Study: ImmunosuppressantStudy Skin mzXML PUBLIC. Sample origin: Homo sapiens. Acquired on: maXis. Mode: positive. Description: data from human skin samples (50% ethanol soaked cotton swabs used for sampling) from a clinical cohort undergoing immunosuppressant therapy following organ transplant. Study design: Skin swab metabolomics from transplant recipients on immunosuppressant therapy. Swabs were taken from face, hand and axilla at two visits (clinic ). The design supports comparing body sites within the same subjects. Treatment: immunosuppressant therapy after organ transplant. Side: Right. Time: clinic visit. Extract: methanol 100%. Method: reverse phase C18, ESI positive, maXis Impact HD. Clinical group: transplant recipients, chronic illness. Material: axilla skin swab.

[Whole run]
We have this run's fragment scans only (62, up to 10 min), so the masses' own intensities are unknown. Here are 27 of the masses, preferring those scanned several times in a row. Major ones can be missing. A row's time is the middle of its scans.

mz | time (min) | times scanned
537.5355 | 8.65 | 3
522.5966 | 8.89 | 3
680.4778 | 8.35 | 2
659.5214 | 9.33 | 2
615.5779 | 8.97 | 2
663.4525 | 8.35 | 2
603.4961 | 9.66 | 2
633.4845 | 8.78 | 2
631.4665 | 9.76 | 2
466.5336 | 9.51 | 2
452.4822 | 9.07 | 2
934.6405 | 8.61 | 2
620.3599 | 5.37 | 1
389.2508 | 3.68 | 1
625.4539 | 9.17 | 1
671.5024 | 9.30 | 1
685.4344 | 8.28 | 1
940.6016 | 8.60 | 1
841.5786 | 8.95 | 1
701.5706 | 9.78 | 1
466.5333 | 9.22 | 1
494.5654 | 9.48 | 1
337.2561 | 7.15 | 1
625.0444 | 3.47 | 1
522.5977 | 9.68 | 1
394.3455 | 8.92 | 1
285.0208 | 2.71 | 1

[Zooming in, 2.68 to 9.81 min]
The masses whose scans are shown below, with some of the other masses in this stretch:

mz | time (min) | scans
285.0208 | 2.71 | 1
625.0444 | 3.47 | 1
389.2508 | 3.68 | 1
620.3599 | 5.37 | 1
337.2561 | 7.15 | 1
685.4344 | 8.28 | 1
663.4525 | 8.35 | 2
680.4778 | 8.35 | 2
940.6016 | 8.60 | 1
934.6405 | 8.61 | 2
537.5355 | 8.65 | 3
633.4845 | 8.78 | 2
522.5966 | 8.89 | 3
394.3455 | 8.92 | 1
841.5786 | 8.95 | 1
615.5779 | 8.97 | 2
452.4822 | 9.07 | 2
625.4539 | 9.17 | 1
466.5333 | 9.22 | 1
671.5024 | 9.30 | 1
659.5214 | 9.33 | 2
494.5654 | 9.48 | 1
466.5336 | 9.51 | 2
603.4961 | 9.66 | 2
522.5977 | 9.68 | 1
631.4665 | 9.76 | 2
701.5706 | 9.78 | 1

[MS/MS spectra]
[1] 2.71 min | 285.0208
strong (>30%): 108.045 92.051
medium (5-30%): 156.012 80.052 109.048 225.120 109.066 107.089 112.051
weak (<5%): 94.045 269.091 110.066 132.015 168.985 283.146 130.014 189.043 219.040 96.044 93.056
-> [M+H]+ of C10H9ClN4O2S; best candidate, uncertain: Sulfachloropyridazine, Nc1ccc(S(=O)(=O)Nc2ccc(Cl)nn2)cc1. This scan alone may not settle the call.
Peaks:
108.045 C6H6NO+ loss of C4H4ClN3OS
109.066 C7H9O+ loss of C3HClN4OS
112.051 C4H6N3O+ loss of C6H4ClNOS
156.012 C6H6NO2S+ loss of C4H4ClN3
Structure candidates for C10H9ClN4O2S [M+H]+, most likely first:
0.54 Sulfachloropyridazine, Nc1ccc(S(=O)(=O)Nc2ccc(Cl)nn2)cc1
0.19 Sulfaclozine, Nc1ccc(S(=O)(=O)Nc2cncc(Cl)n2)cc1
0.27 something else

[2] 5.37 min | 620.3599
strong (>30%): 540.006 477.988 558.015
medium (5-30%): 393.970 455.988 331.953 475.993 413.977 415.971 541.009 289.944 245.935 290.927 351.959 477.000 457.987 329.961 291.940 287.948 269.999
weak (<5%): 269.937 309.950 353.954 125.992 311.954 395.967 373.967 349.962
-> Tentative composition C30H54NO12+. This scan alone may not settle the call. Some main peaks are unassigned, so the spectrum may be mixed.

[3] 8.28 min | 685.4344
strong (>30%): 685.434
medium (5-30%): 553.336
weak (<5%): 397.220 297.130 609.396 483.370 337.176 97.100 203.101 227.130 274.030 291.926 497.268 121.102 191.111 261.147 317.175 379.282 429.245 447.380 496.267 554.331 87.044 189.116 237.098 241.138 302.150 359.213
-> Ion formula C42H63NaO4P+; adduct and structure open. This ion alone may not settle the call.

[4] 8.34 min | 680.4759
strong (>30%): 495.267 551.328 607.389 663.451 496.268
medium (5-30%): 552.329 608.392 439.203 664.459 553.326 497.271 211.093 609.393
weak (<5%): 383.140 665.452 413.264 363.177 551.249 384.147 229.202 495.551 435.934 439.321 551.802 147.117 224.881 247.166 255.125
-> [M+NH4]+ of C42H63O4P, probably Tris(2,4-di-tert-butylphenyl)phosphate, CC(C)(C)c1ccc(OP(=O)(Oc2ccc(C(C)(C)C)cc2C(C)(C)C)Oc2ccc(C(C)(C)C)cc2C(C)(C)C)c(C(C)(C)C)c1.
Peaks:
383.140 C22H24O4P+
439.203 C26H32O4P+
495.267 C30H40O4P+ loss of C12H27N
551.328 C34H48O4P+ loss of C8H19N
607.389 C38H56O4P+ loss of C4H11N
663.451 C42H64O4P+ loss of NH3
664.459 C42H65O4P+•
Structure candidates for C42H63O4P [M+NH4]+, most likely first:
0.79 Tris(2,4-di-tert-butylphenyl)phosphate, CC(C)(C)c1ccc(OP(=O)(Oc2ccc(C(C)(C)C)cc2C(C)(C)C)Oc2ccc(C(C)(C)C)cc2C(C)(C)C)c(C(C)(C)C)c1
0.21 something else

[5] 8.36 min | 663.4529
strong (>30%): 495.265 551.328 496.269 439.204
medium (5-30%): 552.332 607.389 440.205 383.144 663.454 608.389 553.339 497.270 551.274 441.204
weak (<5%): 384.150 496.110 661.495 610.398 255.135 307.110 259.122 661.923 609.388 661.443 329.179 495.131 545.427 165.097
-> Comes out with scan 4, and together they fit one molecule, C42H63O4P, as [M+NH4]+ there and [M+H]+ here. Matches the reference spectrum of Tris(2,4-di-tert-butylphenyl)phosphate. Formula C42H63O4P, ion [M+H]+, structure CC(C)(C)c1ccc(OP(=O)(Oc2ccc(C(C)(C)C)cc2C(C)(C)C)Oc2ccc(C(C)(C)C)cc2C(C)(C)C)c(C(C)(C)C)c1.
Peaks:
439.204 C26H32O4P+
495.265 C30H40O4P+ loss of C12H24
551.328 C34H48O4P+ loss of C8H16
607.389 C38H56O4P+ loss of C4H8
663.454 C42H64O4P+ precursor

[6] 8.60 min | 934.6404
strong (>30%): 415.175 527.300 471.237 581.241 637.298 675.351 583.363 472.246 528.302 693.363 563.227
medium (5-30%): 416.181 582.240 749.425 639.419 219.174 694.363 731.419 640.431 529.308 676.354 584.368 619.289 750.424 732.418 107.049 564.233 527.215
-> [M+NH4]+ of C56H84O10, probably CC(C)(C)c1cc(CCC(=O)OCC(CO)(COC(=O)CCc2cc(C(C)(C)C)c(O)c(C(C)(C)C)c2)COC(=O)CCc2cc(C(C)(C)C)c(O)c(C(C)(C)C)c2)cc(C(C)(C)C)c1O. This scan alone may not settle the call.
Peaks:
107.049 C7H7O+ hydroxybenzyl
219.174 C15H23O+
415.175 C23H27O7+
416.181 C23H28O7+•
471.237 C27H35O7+
527.300 C31H43O7+
581.241 C32H37O10+
583.363 C35H51O7+
637.298 C36H45O10+
640.431 C39H60O7+•
693.363 C40H53O10+
694.363 C39H52NO10+
749.425 C44H61O10+ loss of C12H27N
750.424 C43H60NO10+ loss of C13H28
Structure candidates for C56H84O10 [M+NH4]+, most likely first:
0.70 CC(C)(C)c1cc(CCC(=O)OCC(CO)(COC(=O)CCc2cc(C(C)(C)C)c(O)c(C(C)(C)C)c2)COC(=O)CCc2cc(C(C)(C)C)c(O)c(C(C)(C)C)c2)cc(C(C)(C)C)c1O
0.30 something else

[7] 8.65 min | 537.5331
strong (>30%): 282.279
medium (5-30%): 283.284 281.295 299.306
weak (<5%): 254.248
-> Tentatively N-[2-(hexadecanoylamino)ethyl]hexadecanamide, CCCCCCCCCCCCCCCC(=O)NCCNC(=O)CCCCCCCCCCCCCCC or a related isomer (C34H68N2O2, [M+H]+).
Peaks:
281.295 C18H37N2+
282.279 C18H36NO+
299.306 C18H39N2O+

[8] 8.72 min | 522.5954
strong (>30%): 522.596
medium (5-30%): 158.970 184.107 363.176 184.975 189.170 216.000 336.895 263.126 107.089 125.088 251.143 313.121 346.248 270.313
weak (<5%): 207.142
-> Tentative composition C36H76N+. This scan alone may not settle the call.

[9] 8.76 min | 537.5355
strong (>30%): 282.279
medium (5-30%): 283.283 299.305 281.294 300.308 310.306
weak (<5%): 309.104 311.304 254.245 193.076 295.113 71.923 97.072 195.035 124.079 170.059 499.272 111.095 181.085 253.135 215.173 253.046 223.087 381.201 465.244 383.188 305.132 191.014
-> Tentative composition C34H69N2O2+. This scan alone may not settle the call.
Peaks:
281.294 C18H37N2+
282.279 C18H36NO+
299.305 C18H39N2O+
311.304 C19H39N2O+
Structure candidates for C34H68N2O2 [M+H]+, most likely first:
0.25 N-[2-(hexadecanoylamino)ethyl]hexadecanamide, CCCCCCCCCCCCCCCC(=O)NCCNC(=O)CCCCCCCCCCCCCCC
0.03 2-hexyl-N-[2-(2-hexyldecanoylamino)ethyl]decanamide, CCCCCCCCC(CCCCCC)C(=O)NCCNC(=O)C(CCCCCC)CCCCCCCC
0.72 something else

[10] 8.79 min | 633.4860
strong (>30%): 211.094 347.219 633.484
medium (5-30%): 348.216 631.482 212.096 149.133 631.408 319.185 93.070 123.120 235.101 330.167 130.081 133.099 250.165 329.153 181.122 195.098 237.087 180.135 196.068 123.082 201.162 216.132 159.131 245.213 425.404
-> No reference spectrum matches. No confident formula. Fragments with one fitting formula: 149.133 C11H17+, 93.070 C7H9+.

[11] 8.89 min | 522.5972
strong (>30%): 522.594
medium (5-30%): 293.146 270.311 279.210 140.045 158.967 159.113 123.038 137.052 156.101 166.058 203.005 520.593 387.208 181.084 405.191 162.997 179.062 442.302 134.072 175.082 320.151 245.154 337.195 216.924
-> Tentative composition C36H76N+.

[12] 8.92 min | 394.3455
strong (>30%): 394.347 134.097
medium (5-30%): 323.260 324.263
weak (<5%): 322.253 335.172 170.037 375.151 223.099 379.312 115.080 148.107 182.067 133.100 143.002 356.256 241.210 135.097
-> [M+H]+ of C28H43N, probably DODPA, CC(C)(C)CC(C)(C)c1ccc(Nc2ccc(C(C)(C)CC(C)(C)C)cc2)cc1.
Peaks:
134.097 C9H12N+
322.253 C23H32N+ loss of C5H12
323.260 C23H33N+•
394.347 C28H44N+ precursor
Structure candidates for C28H43N [M+H]+, most likely first:
0.71 DODPA, CC(C)(C)CC(C)(C)c1ccc(Nc2ccc(C(C)(C)CC(C)(C)C)cc2)cc1
0.29 something else

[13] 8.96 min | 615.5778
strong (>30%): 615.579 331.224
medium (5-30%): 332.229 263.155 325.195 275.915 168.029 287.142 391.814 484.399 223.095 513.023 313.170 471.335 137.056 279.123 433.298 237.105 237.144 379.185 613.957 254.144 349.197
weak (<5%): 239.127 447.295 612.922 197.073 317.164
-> Tentative composition C38H76N2NaO2+. This ion alone may not settle the call.

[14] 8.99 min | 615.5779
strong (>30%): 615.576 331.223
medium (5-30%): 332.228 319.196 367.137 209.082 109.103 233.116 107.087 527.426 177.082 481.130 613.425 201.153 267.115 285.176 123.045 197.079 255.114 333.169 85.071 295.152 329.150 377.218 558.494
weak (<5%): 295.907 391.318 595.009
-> Tentative composition C38H76N2NaO2+. This ion alone may not settle the call.

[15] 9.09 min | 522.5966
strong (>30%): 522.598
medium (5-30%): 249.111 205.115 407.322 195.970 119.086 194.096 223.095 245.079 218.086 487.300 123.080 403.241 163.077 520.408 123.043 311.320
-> Tentative composition C36H76N+. This scan alone may not settle the call.

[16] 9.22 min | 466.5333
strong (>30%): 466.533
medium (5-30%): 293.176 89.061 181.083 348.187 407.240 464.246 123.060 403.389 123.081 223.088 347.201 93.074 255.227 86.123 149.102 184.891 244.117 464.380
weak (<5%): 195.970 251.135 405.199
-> Tentative composition C32H68N+. This scan alone may not settle the call.

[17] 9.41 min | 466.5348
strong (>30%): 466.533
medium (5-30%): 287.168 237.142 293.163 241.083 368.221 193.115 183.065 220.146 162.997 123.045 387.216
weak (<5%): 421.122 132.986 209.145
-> Tentative composition C32H68N+. This scan alone may not settle the call.

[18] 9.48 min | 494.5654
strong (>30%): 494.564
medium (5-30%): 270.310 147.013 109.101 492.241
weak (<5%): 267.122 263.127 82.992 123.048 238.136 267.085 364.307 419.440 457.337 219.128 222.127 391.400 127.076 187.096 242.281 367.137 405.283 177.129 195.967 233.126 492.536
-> Tentative composition C34H72N+.

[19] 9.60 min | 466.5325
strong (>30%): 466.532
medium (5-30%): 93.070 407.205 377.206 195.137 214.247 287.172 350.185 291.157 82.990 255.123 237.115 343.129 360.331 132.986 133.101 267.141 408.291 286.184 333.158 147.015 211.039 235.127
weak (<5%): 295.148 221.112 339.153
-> Tentative composition C32H68N+. This scan alone may not settle the call.

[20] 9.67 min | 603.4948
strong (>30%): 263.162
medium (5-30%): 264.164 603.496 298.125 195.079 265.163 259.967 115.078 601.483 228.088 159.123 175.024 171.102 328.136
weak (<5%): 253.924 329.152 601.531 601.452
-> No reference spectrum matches. No confident formula. Fragments with one fitting formula: 171.102 C9H15O3+, 159.123 C6H15N4O+.

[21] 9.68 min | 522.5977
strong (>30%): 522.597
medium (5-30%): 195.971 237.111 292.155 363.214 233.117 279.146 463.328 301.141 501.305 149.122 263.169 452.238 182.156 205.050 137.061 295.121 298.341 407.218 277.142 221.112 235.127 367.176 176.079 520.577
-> Tentative composition C36H76N+.

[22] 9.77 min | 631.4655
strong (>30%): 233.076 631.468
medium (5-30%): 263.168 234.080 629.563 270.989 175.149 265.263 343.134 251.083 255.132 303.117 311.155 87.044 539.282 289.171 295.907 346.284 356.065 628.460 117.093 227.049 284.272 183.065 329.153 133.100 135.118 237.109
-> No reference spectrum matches. No confident formula. Fragments with one fitting formula: 133.100 C10H13+, 87.044 C4H7O2+.

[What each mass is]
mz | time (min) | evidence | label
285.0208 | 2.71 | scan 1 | tentatively Sulfachloropyridazine, C10H9ClN4O2S [M+H]+, often an added standard
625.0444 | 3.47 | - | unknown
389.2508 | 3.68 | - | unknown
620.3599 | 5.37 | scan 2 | tentatively C30H54NO12+ (the spectrum may be mixed)
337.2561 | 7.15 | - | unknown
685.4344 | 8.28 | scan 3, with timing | probably [M+Na]+ of the molecule that gives 663.4525 (putatively Tris(2,4-di-tert-butylphenyl)phosphate), usually a lab contaminant
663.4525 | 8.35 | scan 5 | putatively Tris(2,4-di-tert-butylphenyl)phosphate, C42H63O4P [M+H]+, usually a lab contaminant
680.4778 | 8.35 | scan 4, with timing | probably [M+NH4]+ of the molecule that gives 663.4525 (putatively Tris(2,4-di-tert-butylphenyl)phosphate), usually a lab contaminant
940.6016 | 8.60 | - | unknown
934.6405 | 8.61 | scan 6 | likely CC(C)(C)c1cc(CCC(=O)OCC(CO)(COC(=O)CCc2cc(C(C)(C)C)c(O)c(C(C)(C)C)c2)COC(=O)CCc2cc(C(C)(C)C)c(O)c(C(C)(C)C)c2)cc(C(C)(C)C)c1O, C56H84O10 [M+NH4]+, usually a lab contaminant
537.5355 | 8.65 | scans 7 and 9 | tentatively N-[2-(hexadecanoylamino)ethyl]hexadecanamide or an isomer, C34H68N2O2 [M+H]+, usually a lab contaminant
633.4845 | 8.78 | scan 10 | unknown
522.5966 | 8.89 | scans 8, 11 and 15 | tentatively C36H76N+
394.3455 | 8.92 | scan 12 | likely DODPA, C28H43N [M+H]+, usually a lab contaminant
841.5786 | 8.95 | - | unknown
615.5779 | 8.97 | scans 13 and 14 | tentatively C38H76N2NaO2+
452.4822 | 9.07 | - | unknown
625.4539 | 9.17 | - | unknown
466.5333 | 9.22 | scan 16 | tentatively C32H68N+
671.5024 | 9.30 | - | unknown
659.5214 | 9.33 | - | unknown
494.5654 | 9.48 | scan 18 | tentatively C34H72N+
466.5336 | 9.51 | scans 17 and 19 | tentatively C32H68N+
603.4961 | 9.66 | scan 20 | unknown
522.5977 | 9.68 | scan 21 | tentatively C36H76N+
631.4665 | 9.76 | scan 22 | unknown
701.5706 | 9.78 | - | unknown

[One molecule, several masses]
- At 8.35 min, 3 masses probably come from one molecule, putatively Tris(2,4-di-tert-butylphenyl)phosphate (C42H63O4P), usually a lab contaminant: 663.4525 [M+H]+, 685.4344 [M+Na]+ and 680.4778 [M+NH4]+.